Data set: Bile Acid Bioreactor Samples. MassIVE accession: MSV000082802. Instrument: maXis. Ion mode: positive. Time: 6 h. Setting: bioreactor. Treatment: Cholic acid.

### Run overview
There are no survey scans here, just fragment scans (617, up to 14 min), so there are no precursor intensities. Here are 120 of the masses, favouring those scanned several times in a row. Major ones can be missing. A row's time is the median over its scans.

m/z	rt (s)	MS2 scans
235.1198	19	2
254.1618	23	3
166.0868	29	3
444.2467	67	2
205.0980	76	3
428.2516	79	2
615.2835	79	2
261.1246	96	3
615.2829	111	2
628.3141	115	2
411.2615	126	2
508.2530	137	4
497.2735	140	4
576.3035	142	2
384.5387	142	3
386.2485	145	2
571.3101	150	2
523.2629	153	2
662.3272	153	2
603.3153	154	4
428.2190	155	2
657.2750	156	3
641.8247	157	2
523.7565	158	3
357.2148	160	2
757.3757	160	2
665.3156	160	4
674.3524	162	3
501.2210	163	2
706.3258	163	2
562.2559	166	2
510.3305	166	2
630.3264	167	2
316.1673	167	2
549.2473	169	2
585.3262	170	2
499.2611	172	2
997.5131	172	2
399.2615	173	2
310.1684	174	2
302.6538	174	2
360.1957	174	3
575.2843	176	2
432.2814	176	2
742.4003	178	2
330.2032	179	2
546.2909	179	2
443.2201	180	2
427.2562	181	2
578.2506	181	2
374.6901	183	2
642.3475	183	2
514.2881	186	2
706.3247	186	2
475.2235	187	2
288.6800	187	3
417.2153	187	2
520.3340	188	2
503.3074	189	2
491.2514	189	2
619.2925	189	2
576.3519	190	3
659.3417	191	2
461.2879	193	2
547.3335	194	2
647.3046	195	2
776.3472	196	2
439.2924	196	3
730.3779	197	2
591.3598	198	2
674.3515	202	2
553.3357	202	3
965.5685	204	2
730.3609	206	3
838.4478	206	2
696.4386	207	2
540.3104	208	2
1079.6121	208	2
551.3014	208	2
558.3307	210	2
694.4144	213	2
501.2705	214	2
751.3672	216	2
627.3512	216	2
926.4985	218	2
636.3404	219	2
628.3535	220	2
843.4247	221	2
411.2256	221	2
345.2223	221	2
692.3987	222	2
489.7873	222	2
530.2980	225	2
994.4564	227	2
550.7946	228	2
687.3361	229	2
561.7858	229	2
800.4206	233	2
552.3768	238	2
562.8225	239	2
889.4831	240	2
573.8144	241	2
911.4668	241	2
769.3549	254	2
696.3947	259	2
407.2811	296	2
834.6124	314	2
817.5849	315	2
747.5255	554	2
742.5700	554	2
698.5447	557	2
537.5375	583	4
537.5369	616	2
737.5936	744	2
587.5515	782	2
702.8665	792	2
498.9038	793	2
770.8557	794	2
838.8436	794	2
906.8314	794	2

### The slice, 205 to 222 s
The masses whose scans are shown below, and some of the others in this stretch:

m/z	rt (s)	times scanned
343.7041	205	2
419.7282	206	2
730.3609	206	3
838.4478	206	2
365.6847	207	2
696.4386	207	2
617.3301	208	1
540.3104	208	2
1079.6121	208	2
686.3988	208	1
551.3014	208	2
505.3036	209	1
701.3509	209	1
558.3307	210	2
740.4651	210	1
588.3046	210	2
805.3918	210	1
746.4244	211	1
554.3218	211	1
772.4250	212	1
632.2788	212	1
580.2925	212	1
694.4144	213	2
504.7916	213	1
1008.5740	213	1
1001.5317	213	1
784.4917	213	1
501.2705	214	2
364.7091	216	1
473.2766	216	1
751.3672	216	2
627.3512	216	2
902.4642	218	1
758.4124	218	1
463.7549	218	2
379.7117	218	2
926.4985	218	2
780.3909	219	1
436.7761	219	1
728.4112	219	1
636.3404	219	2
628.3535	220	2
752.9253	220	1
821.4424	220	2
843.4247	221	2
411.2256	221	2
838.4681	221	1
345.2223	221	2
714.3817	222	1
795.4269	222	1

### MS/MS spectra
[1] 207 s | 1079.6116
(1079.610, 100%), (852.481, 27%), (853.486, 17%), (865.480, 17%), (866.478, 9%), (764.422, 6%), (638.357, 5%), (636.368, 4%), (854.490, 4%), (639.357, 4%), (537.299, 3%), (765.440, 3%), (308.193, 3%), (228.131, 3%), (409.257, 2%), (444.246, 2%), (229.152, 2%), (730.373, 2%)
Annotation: Tentatively CCC(C)C(NC(=O)C(N)CC(N)=O)C(=O)N1CCCC1C(=O)N1CCCC1C(=O)NC(CC(C)C)C(=O)NC(C(=O)NC(CCC(N)=O)C(=O)NC(C(=O)N1CCCC1C(=O)NC(C(=O)O)C(C)C)C(C)O)C(C)O or a related isomer (C49H82N12O15, [M+H]+). Estimated probability 0.50. Class: Polypeptides.
Chance of each structure for C49H82N12O15 [M+H]+:
CCC(C)C(NC(=O)C(N)CC(N)=O)C(=O)N1CCCC1C(=O)N1CCCC1C(=O)NC(CC(C)C)C(=O)NC(C(=O)NC(CCC(N)=O)C(=O)NC(C(=O)N1CCCC1C(=O)NC(C(=O)O)C(C)C)C(C)O)C(C)O: 0.34
CC(C)CC(NC(=O)C1CCCN1C(=O)C1CCCN1C(=O)C(CC(C)C)NC(=O)C(N)CC(N)=O)C(=O)NC(C(=O)NC(CCC(N)=O)C(=O)NC(C(=O)N1CCCC1C(=O)NC(C(=O)O)C(C)C)C(C)O)C(C)O (in silico): 0.03
other: 0.63

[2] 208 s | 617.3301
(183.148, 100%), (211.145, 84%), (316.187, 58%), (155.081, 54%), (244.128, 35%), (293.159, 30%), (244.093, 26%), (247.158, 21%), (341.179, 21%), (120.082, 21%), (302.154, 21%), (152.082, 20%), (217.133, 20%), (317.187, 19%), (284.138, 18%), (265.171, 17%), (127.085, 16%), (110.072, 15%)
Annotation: Tentative composition C30H45N6O8+. Estimated probability 0.52.
Peak assignments:
265.171 C18H21N2+
247.158 C13H19N4O+
244.128 C10H18N3O4+
244.093 C9H14N3O5+
217.133 C13H17N2O+
211.145 C11H19N2O2+
183.148 C10H19N2O+
155.081 C7H11N2O2+
152.082 C7H10N3O+
120.082 C8H10N+
110.072 C5H8N3+

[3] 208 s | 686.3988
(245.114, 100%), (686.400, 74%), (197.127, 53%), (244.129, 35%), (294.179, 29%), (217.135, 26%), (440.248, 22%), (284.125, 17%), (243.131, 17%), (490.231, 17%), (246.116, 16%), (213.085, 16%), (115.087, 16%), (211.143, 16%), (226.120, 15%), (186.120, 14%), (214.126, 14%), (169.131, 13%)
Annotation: Tentatively CCC(C)C(NC(=O)C1CCCN1C(=O)C(Cc1ccccc1)NC(=O)C1CCCN1C(=O)CNC(=O)C(N)CCCNC(=N)N)C(=O)O or a related isomer (C33H51N9O7, [M+H]+). Estimated probability 0.66. Class: Polypeptides. A better scan would help confirm this.
Peak assignments:
686.400 C33H52N9O7+ precursor
490.231 C23H32N5O7+
226.120 C10H16N3O3+
217.135 C13H17N2O+
115.087 C5H11N2O+

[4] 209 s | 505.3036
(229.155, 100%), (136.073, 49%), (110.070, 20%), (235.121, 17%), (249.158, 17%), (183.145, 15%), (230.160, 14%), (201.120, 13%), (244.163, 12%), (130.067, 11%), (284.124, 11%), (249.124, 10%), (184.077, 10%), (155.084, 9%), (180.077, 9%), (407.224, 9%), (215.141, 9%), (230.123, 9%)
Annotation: Tentatively CCC(C)C(NC(=O)C1CCCN1C(=O)C(NC(=O)C(N)Cc1ccc(O)cc1)C(C)CC)C(=O)O or a related isomer (C26H40N4O6, [M+H]+). A better scan would help confirm this. Estimated probability 0.52.
Chance of each structure for C26H40N4O6 [M+H]+:
CCC(C)C(NC(=O)C1CCCN1C(=O)C(NC(=O)C(N)Cc1ccc(O)cc1)C(C)CC)C(=O)O: 0.34
CCC(C)C(NC(=O)C1CCCN1C(=O)C(CC(C)C)NC(=O)C(N)Cc1ccc(O)cc1)C(=O)O (in silico): 0.03
other: 0.63
Peak assignments:
284.124 C12H18N3O5+
249.124 C13H17N2O3+
244.163 C11H22N3O3+
229.155 C11H21N2O3+
184.077 C12H10NO+
180.077 C8H10N3O2+
110.070 C5H8N3+

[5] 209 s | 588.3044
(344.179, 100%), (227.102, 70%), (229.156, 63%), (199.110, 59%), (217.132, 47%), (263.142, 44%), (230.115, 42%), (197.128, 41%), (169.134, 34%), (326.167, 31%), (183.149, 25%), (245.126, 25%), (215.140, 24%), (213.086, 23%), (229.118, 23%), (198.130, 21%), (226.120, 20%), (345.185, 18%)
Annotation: Tentatively CC(C)C(NC(=O)C1CCCN1)C(=O)NC(CCC(=O)O)C(=O)N1CCCC1C(=O)NC(Cc1ccccc1)C(=O)O or a related isomer (C29H41N5O8, [M+H]+). A better scan would help confirm this. Estimated probability 0.51.
Peak assignments:
326.167 C10H24N5O7+
263.142 C19H19O+
229.156 C11H21N2O3+
229.118 C10H17N2O4+
227.102 C10H15N2O4+
215.140 C10H19N2O3+
213.086 C9H13N2O4+
198.130 C14H16N+
197.128 C10H17N2O2+
183.149 C10H19N2O+
169.134 C9H17N2O+

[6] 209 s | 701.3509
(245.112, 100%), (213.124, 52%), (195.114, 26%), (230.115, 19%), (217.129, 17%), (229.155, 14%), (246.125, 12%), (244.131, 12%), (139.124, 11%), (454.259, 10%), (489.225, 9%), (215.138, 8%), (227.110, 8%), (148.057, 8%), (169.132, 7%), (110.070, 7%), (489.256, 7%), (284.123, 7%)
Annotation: Tentative composition C34H49N6O10+. A better scan would help confirm this. Estimated probability 0.69.
Peak assignments:
230.115 C9H16N3O4+
229.155 C11H21N2O3+
217.129 C8H17N4O3+
213.124 C10H17N2O3+
195.114 C10H15N2O2+
139.124 C8H15N2+
110.070 C5H8N3+

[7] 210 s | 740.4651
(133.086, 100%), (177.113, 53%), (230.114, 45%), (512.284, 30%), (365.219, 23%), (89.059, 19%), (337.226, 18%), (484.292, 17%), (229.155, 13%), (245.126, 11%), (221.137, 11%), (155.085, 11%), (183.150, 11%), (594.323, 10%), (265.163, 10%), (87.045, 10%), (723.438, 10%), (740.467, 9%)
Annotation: [M+NH4]+ of C32H66O17; best candidate, uncertain: HO-PEG16-OH, OCCOCCOCCOCCOCCOCCOCCOCCOCCOCCOCCOCCOCCOCCOCCOCCO. Estimated probability 0.64.
Chance of each structure for C32H66O17 [M+NH4]+:
HO-PEG16-OH, OCCOCCOCCOCCOCCOCCOCCOCCOCCOCCOCCOCCOCCOCCOCCOCCO: 0.64
other: 0.36
Peak assignments:
740.467 C32H70NO17+ precursor
723.438 C32H67O17+ (NH3 lost)
365.219 C17H33O8+
265.163 C12H25O6+
221.137 C10H21O5+
177.113 C8H17O4+
155.085 C12H11+
133.086 C6H13O3+
89.059 C4H9O2+
87.045 C4H7O2+

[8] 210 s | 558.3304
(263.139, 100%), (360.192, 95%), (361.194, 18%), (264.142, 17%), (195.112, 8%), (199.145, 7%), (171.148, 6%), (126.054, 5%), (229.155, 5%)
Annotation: Likely CC(C)C(N)C(=O)NC(C(=O)N1CCCC1C(=O)N1CCCC1C(=O)NC(Cc1ccccc1)C(=O)O)C(C)C or a close isomer (C29H43N5O6, [M+H]+). Estimated probability 0.78. Class: Polypeptides.
Peak assignments:
263.139 C14H19N2O3+
229.155 C11H21N2O3+
199.145 C10H19N2O2+
195.112 C10H15N2O2+
126.054 C6H8NO2+

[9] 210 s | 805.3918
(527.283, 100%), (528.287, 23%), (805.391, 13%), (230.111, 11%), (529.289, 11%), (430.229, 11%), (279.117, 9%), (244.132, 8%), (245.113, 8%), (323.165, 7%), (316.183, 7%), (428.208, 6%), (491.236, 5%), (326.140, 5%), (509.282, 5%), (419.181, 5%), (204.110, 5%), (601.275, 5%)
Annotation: Ion C37H57N8O10S+, likely [M+H]+ of C37H56N8O10S; structure open. A better scan would help confirm this. Estimated probability 0.79.
Chance of each structure for C37H56N8O10S [M+H]+:
CSCCC(N)C(=O)NC(Cc1ccccc1)C(=O)N1CCCC1C(=O)N1CCCC1C(=O)NC(CCC(N)=O)C(=O)NC(CO)C(=O)NC(C(=O)O)C(C)C (in silico): 0.15
other: 0.85
Peak assignments:
805.391 C37H57N8O10S+ precursor
204.110 C6H14N5O3+

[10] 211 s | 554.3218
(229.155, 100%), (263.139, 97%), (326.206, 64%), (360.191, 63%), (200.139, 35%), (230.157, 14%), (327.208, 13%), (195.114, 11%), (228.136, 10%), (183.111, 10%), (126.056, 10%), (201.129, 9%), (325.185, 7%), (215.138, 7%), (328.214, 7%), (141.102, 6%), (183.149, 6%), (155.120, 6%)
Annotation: Tentative composition C26H44N5O8+. Estimated probability 0.54.
Peak assignments:
263.139 C14H19N2O3+
229.155 C11H21N2O3+
201.129 C14H17O+
200.139 C9H18N3O2+
195.114 C10H15N2O2+
183.149 C10H19N2O+
141.102 C7H13N2O+
126.056 C6H8NO2+

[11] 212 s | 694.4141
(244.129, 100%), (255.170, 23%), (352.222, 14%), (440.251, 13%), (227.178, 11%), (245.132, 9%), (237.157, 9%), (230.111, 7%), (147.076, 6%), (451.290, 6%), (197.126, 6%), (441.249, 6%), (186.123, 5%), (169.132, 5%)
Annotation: Ion C33H56N7O9+, likely [M+H]+ of C33H55N7O9; structure open. Estimated probability 0.74.
Peak assignments:
255.170 C13H23N2O3+
197.126 C5H17N4O4+
186.123 C8H16N3O2+
147.076 C5H11N2O3+

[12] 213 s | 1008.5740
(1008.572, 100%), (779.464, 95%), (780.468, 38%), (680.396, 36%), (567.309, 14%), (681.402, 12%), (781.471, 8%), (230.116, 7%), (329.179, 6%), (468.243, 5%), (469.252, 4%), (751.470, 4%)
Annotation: Tentatively CCC(C)C(NC(=O)C(CCC(=O)O)NC(=O)C(CC(C)C)NC(=O)C(CCC(N)=O)NC(=O)C1CCCN1C(=O)C(N)C(C)C)C(=O)NC(C(=O)N1CCCC1C(=O)NC(CC(N)=O)C(=O)O)C(C)C or a related isomer (C46H77N11O14, [M+H]+). Estimated probability 0.62.

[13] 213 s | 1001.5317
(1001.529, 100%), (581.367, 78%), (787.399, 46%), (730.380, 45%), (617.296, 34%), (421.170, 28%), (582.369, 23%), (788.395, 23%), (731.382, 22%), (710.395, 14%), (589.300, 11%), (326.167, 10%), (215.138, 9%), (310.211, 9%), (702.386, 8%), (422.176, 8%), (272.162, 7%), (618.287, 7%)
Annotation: Tentatively CC(C)CC(NC(=O)C(NC(=O)C1CCCN1C(=O)C(CCC(=O)O)NC(=O)C(CCC(N)=O)NC(=O)C(N)Cc1ccc(O)cc1)C(C)C)C(=O)NCC(=O)N1CCCC1C(=O)NC(C(=O)O)C(C)C or a related isomer (C47H72N10O14, [M+H]+). Estimated probability 0.51. Class: Carboxylic acids and derivatives.
Chance of each structure for C47H72N10O14 [M+H]+:
CC(C)CC(NC(=O)C(NC(=O)C1CCCN1C(=O)C(CCC(=O)O)NC(=O)C(CCC(N)=O)NC(=O)C(N)Cc1ccc(O)cc1)C(C)C)C(=O)NCC(=O)N1CCCC1C(=O)NC(C(=O)O)C(C)C: 0.43
other: 0.57

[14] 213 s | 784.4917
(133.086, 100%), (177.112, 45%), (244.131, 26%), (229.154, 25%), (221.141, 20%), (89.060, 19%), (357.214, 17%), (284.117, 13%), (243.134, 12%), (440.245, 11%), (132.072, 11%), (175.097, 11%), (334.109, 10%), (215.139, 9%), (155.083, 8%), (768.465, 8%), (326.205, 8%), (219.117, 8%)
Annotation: Tentative composition C34H74NO18+. Estimated probability 0.74.
Peak assignments:
768.465 C33H70NO18+ (CH4 lost)
357.214 C15H33O9+
334.109 C20H16NO4+
244.131 C15H18NO2+
219.117 C17H15+
177.112 C8H17O4+
175.097 C8H15O4+
133.086 C6H13O3+
89.060 C4H9O2+

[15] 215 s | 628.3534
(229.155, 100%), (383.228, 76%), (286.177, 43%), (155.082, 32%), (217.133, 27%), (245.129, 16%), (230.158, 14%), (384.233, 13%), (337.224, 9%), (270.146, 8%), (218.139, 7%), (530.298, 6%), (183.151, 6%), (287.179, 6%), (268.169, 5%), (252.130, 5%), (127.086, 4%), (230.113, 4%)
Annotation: Tentatively Isoleucine, L-prolyl-phenylalanyl-prolylglycyl-prolyl-, CCC(C)C(NC(=O)C1CCCN1C(=O)CNC(=O)C1CCCN1C(=O)C(Cc1ccccc1)NC(=O)C1CCCN1)C(=O)O or a related isomer (C32H46N6O7, [M+H]+). Estimated probability 0.65. Class: Polypeptides. The selected precursor is its M+1 isotope peak.

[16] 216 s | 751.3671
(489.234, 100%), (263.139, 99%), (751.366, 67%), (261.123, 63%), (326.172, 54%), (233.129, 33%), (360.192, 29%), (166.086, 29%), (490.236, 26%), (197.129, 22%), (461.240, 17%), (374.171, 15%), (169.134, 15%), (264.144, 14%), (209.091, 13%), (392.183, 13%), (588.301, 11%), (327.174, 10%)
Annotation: Likely CC(C)C(NC(=O)C1CCCN1C(=O)C(N)Cc1ccc(O)cc1)C(=O)NC(CCC(=O)O)C(=O)N1CCCC1C(=O)NC(Cc1ccccc1)C(=O)O or a close isomer (C38H50N6O10, [M+H]+). Estimated probability 0.77. Class: Carboxylic acids and derivatives.
Peak assignments:
751.366 C38H51N6O10+ precursor
263.139 C14H19N2O3+
261.123 C14H17N2O3+
233.129 C13H17N2O2+
209.091 C10H13N2O3+
197.129 C10H17N2O2+
169.134 C9H17N2O+
166.086 C9H12NO2+

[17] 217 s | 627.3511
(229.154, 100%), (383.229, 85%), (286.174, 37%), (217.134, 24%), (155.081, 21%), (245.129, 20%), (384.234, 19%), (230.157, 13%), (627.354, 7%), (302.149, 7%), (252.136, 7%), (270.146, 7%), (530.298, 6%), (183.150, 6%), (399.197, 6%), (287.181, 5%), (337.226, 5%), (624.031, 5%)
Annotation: Likely Isoleucine, L-prolyl-phenylalanyl-prolylglycyl-prolyl-, CCC(C)C(NC(=O)C1CCCN1C(=O)CNC(=O)C1CCCN1C(=O)C(Cc1ccccc1)NC(=O)C1CCCN1)C(=O)O or a close isomer (C32H46N6O7, [M+H]+). Estimated probability 0.70. Class: Polypeptides.
Peak assignments:
627.354 C32H47N6O7+ precursor
530.298 C27H40N5O6+ (C5H7NO lost)
399.197 C16H27N6O6+
245.129 C14H17N2O2+
229.154 C11H21N2O3+
217.134 C13H17N2O+
183.150 C10H19N2O+
155.081 C7H11N2O2+

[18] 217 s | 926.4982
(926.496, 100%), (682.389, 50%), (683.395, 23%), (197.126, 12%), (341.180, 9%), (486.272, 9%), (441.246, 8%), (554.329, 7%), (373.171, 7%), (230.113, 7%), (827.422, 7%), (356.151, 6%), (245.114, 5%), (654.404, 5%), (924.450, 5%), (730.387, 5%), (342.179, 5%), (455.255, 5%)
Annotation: Ion C45H68N9O12+, likely [M+H]+ of C45H67N9O12; structure open. A better scan would help confirm this. Estimated probability 0.75.

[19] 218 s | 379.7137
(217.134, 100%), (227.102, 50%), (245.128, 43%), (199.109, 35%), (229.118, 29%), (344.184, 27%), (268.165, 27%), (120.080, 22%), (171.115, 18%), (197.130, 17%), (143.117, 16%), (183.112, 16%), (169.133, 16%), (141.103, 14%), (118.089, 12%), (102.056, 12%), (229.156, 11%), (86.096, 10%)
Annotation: By mass alone: 102.056 C4H8NO2+, 86.096 C5H12N+. No formula scored well. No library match.

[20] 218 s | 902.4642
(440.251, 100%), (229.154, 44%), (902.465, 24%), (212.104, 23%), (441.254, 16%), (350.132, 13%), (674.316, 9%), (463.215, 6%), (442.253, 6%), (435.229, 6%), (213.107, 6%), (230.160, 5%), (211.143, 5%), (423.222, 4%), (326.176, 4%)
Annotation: Tentatively CCC(C)C(NC(=O)C1CCCN1C(=O)C(CC(N)=O)NC(=O)C1CCCN1C(=O)C(NC(=O)C(CC(=O)O)NC(=O)C(CO)NC(=O)C(N)Cc1ccccc1)C(C)CC)C(=O)O or a related isomer (C42H63N9O13, [M+H]+). Estimated probability 0.50. Class: Peptidomimetics.
Chance of each structure for C42H63N9O13 [M+H]+:
CCC(C)C(NC(=O)C1CCCN1C(=O)C(CC(N)=O)NC(=O)C1CCCN1C(=O)C(NC(=O)C(CC(=O)O)NC(=O)C(CO)NC(=O)C(N)Cc1ccccc1)C(C)CC)C(=O)O: 0.28
other: 0.72
Peak assignments:
902.465 C42H64N9O13+ precursor
212.104 C9H14N3O3+

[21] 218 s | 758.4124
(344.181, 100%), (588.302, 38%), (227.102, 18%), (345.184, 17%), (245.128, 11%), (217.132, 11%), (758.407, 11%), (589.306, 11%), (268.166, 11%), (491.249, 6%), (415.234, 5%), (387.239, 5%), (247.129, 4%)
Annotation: Ion C37H56N7O10+, likely [M+H]+ of C37H55N7O10; structure open. Estimated probability 0.88. Class: Carboxylic acids and derivatives.
Chance of each structure for C37H55N7O10 [M+H]+:
CC(NC(=O)C(N)C(C)C)C(=O)N1CCCC1C(=O)NC(Cc1ccccc1)C(=O)N1CCCC1C(=O)NC(CCC(=O)O)C(=O)NC(C(=O)O)C(C)C (in silico): 0.22
other: 0.78
Peak assignments:
758.407 C37H56N7O10+ precursor
268.166 C13H22N3O3+
245.128 C14H17N2O2+
217.132 C13H17N2O+

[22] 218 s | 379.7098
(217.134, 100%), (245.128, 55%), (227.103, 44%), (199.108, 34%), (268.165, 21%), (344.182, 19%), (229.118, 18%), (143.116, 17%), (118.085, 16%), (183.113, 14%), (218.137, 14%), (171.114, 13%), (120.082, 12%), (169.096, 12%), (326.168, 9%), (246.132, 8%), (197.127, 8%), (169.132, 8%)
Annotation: By mass alone: 118.085 C5H12NO2+. No formula scored well. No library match.

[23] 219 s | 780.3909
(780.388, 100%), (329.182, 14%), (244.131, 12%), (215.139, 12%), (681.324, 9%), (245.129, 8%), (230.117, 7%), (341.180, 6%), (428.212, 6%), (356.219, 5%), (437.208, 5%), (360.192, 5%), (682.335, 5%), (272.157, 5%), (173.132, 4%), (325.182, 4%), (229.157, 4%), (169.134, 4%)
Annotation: Comes out with scan 21, and together they fit one molecule, C37H55N7O10, as [M+H]+ there and [M+Na]+ here. So this ion is probably C37H55N7NaO10+.
Peak assignments:
780.388 C37H55N7NaO10+ precursor
169.134 C9H17N2O+

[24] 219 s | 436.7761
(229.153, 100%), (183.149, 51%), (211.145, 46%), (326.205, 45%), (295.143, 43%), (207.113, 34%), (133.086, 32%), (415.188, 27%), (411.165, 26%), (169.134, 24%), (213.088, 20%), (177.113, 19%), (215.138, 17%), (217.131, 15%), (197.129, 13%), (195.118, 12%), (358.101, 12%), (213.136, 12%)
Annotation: No formula scored well. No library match.

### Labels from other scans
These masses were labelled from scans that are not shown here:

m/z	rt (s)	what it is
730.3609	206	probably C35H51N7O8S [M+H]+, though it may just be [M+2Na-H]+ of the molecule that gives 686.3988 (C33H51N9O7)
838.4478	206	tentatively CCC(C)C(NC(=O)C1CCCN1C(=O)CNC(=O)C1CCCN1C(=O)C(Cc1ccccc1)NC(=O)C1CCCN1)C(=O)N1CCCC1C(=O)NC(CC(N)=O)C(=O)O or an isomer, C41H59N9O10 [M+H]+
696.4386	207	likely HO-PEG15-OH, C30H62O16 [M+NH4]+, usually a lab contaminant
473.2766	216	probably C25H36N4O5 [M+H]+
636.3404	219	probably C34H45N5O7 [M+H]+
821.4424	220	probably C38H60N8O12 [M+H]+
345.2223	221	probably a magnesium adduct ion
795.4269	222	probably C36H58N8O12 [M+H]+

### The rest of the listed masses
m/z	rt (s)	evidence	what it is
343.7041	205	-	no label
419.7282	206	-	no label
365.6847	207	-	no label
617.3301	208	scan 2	tentatively C30H45N6O8+
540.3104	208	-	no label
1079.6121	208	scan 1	tentatively CCC(C)C(NC(=O)C(N)CC(N)=O)C(=O)N1CCCC1C(=O)N1CCCC1C(=O)NC(CC(C)C)C(=O)NC(C(=O)NC(CCC(N)=O)C(=O)NC(C(=O)N1CCCC1C(=O)NC(C(=O)O)C(C)C)C(C)O)C(C)O or an isomer, C49H82N12O15 [M+H]+
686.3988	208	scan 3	tentatively CCC(C)C(NC(=O)C1CCCN1C(=O)C(Cc1ccccc1)NC(=O)C1CCCN1C(=O)CNC(=O)C(N)CCCNC(=N)N)C(=O)O or an isomer, C33H51N9O7 [M+H]+
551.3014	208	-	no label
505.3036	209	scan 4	tentatively CCC(C)C(NC(=O)C1CCCN1C(=O)C(NC(=O)C(N)Cc1ccc(O)cc1)C(C)CC)C(=O)O or an isomer, C26H40N4O6 [M+H]+
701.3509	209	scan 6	tentatively C34H49N6O10+
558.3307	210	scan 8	likely CC(C)C(N)C(=O)NC(C(=O)N1CCCC1C(=O)N1CCCC1C(=O)NC(Cc1ccccc1)C(=O)O)C(C)C or an isomer, C29H43N5O6 [M+H]+
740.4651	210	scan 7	tentatively HO-PEG16-OH, C32H66O17 [M+NH4]+, usually a lab contaminant
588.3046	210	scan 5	tentatively CC(C)C(NC(=O)C1CCCN1)C(=O)NC(CCC(=O)O)C(=O)N1CCCC1C(=O)NC(Cc1ccccc1)C(=O)O or an isomer, C29H41N5O8 [M+H]+
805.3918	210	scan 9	probably C37H56N8O10S [M+H]+
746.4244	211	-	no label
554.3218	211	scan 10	tentatively C26H44N5O8+
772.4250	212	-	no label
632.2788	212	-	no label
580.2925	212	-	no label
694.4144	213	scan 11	probably C33H55N7O9 [M+H]+
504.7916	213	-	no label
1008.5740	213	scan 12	tentatively CCC(C)C(NC(=O)C(CCC(=O)O)NC(=O)C(CC(C)C)NC(=O)C(CCC(N)=O)NC(=O)C1CCCN1C(=O)C(N)C(C)C)C(=O)NC(C(=O)N1CCCC1C(=O)NC(CC(N)=O)C(=O)O)C(C)C or an isomer, C46H77N11O14 [M+H]+
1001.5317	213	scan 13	tentatively CC(C)CC(NC(=O)C(NC(=O)C1CCCN1C(=O)C(CCC(=O)O)NC(=O)C(CCC(N)=O)NC(=O)C(N)Cc1ccc(O)cc1)C(C)C)C(=O)NCC(=O)N1CCCC1C(=O)NC(C(=O)O)C(C)C or an isomer, C47H72N10O14 [M+H]+
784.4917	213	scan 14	tentatively C34H74NO18+
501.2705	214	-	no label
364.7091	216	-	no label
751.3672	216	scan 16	likely CC(C)C(NC(=O)C1CCCN1C(=O)C(N)Cc1ccc(O)cc1)C(=O)NC(CCC(=O)O)C(=O)N1CCCC1C(=O)NC(Cc1ccccc1)C(=O)O or an isomer, C38H50N6O10 [M+H]+
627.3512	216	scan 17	likely Isoleucine, L-prolyl-phenylalanyl-prolylglycyl-prolyl- or an isomer, C32H46N6O7 [M+H]+
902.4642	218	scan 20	tentatively CCC(C)C(NC(=O)C1CCCN1C(=O)C(CC(N)=O)NC(=O)C1CCCN1C(=O)C(NC(=O)C(CC(=O)O)NC(=O)C(CO)NC(=O)C(N)Cc1ccccc1)C(C)CC)C(=O)O or an isomer, C42H63N9O13 [M+H]+
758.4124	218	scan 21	probably C37H55N7O10 [M+H]+
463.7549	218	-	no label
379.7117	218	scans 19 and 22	no label
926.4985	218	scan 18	probably C45H67N9O12 [M+H]+
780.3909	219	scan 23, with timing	probably [M+Na]+ of the molecule that gives 758.4124 (C37H55N7O10)
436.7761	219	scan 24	no label
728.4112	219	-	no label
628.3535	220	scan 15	perhaps an isotope peak of C32H47N6O7+
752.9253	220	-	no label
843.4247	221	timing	probably [M+Na]+ of the molecule that gives 821.4424 (C38H60N8O12)
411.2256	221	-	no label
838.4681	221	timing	probably [M+NH4]+ of the molecule that gives 821.4424 (C38H60N8O12)
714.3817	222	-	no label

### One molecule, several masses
- At 218 s, 2 masses probably come from one molecule, C37H55N7O10: 758.4124 [M+H]+ and 780.3909 [M+Na]+.
- At 220 s, 3 masses probably come from one molecule, C38H60N8O12: 821.4424 [M+H]+, 843.4247 [M+Na]+ and 838.4681 [M+NH4]+.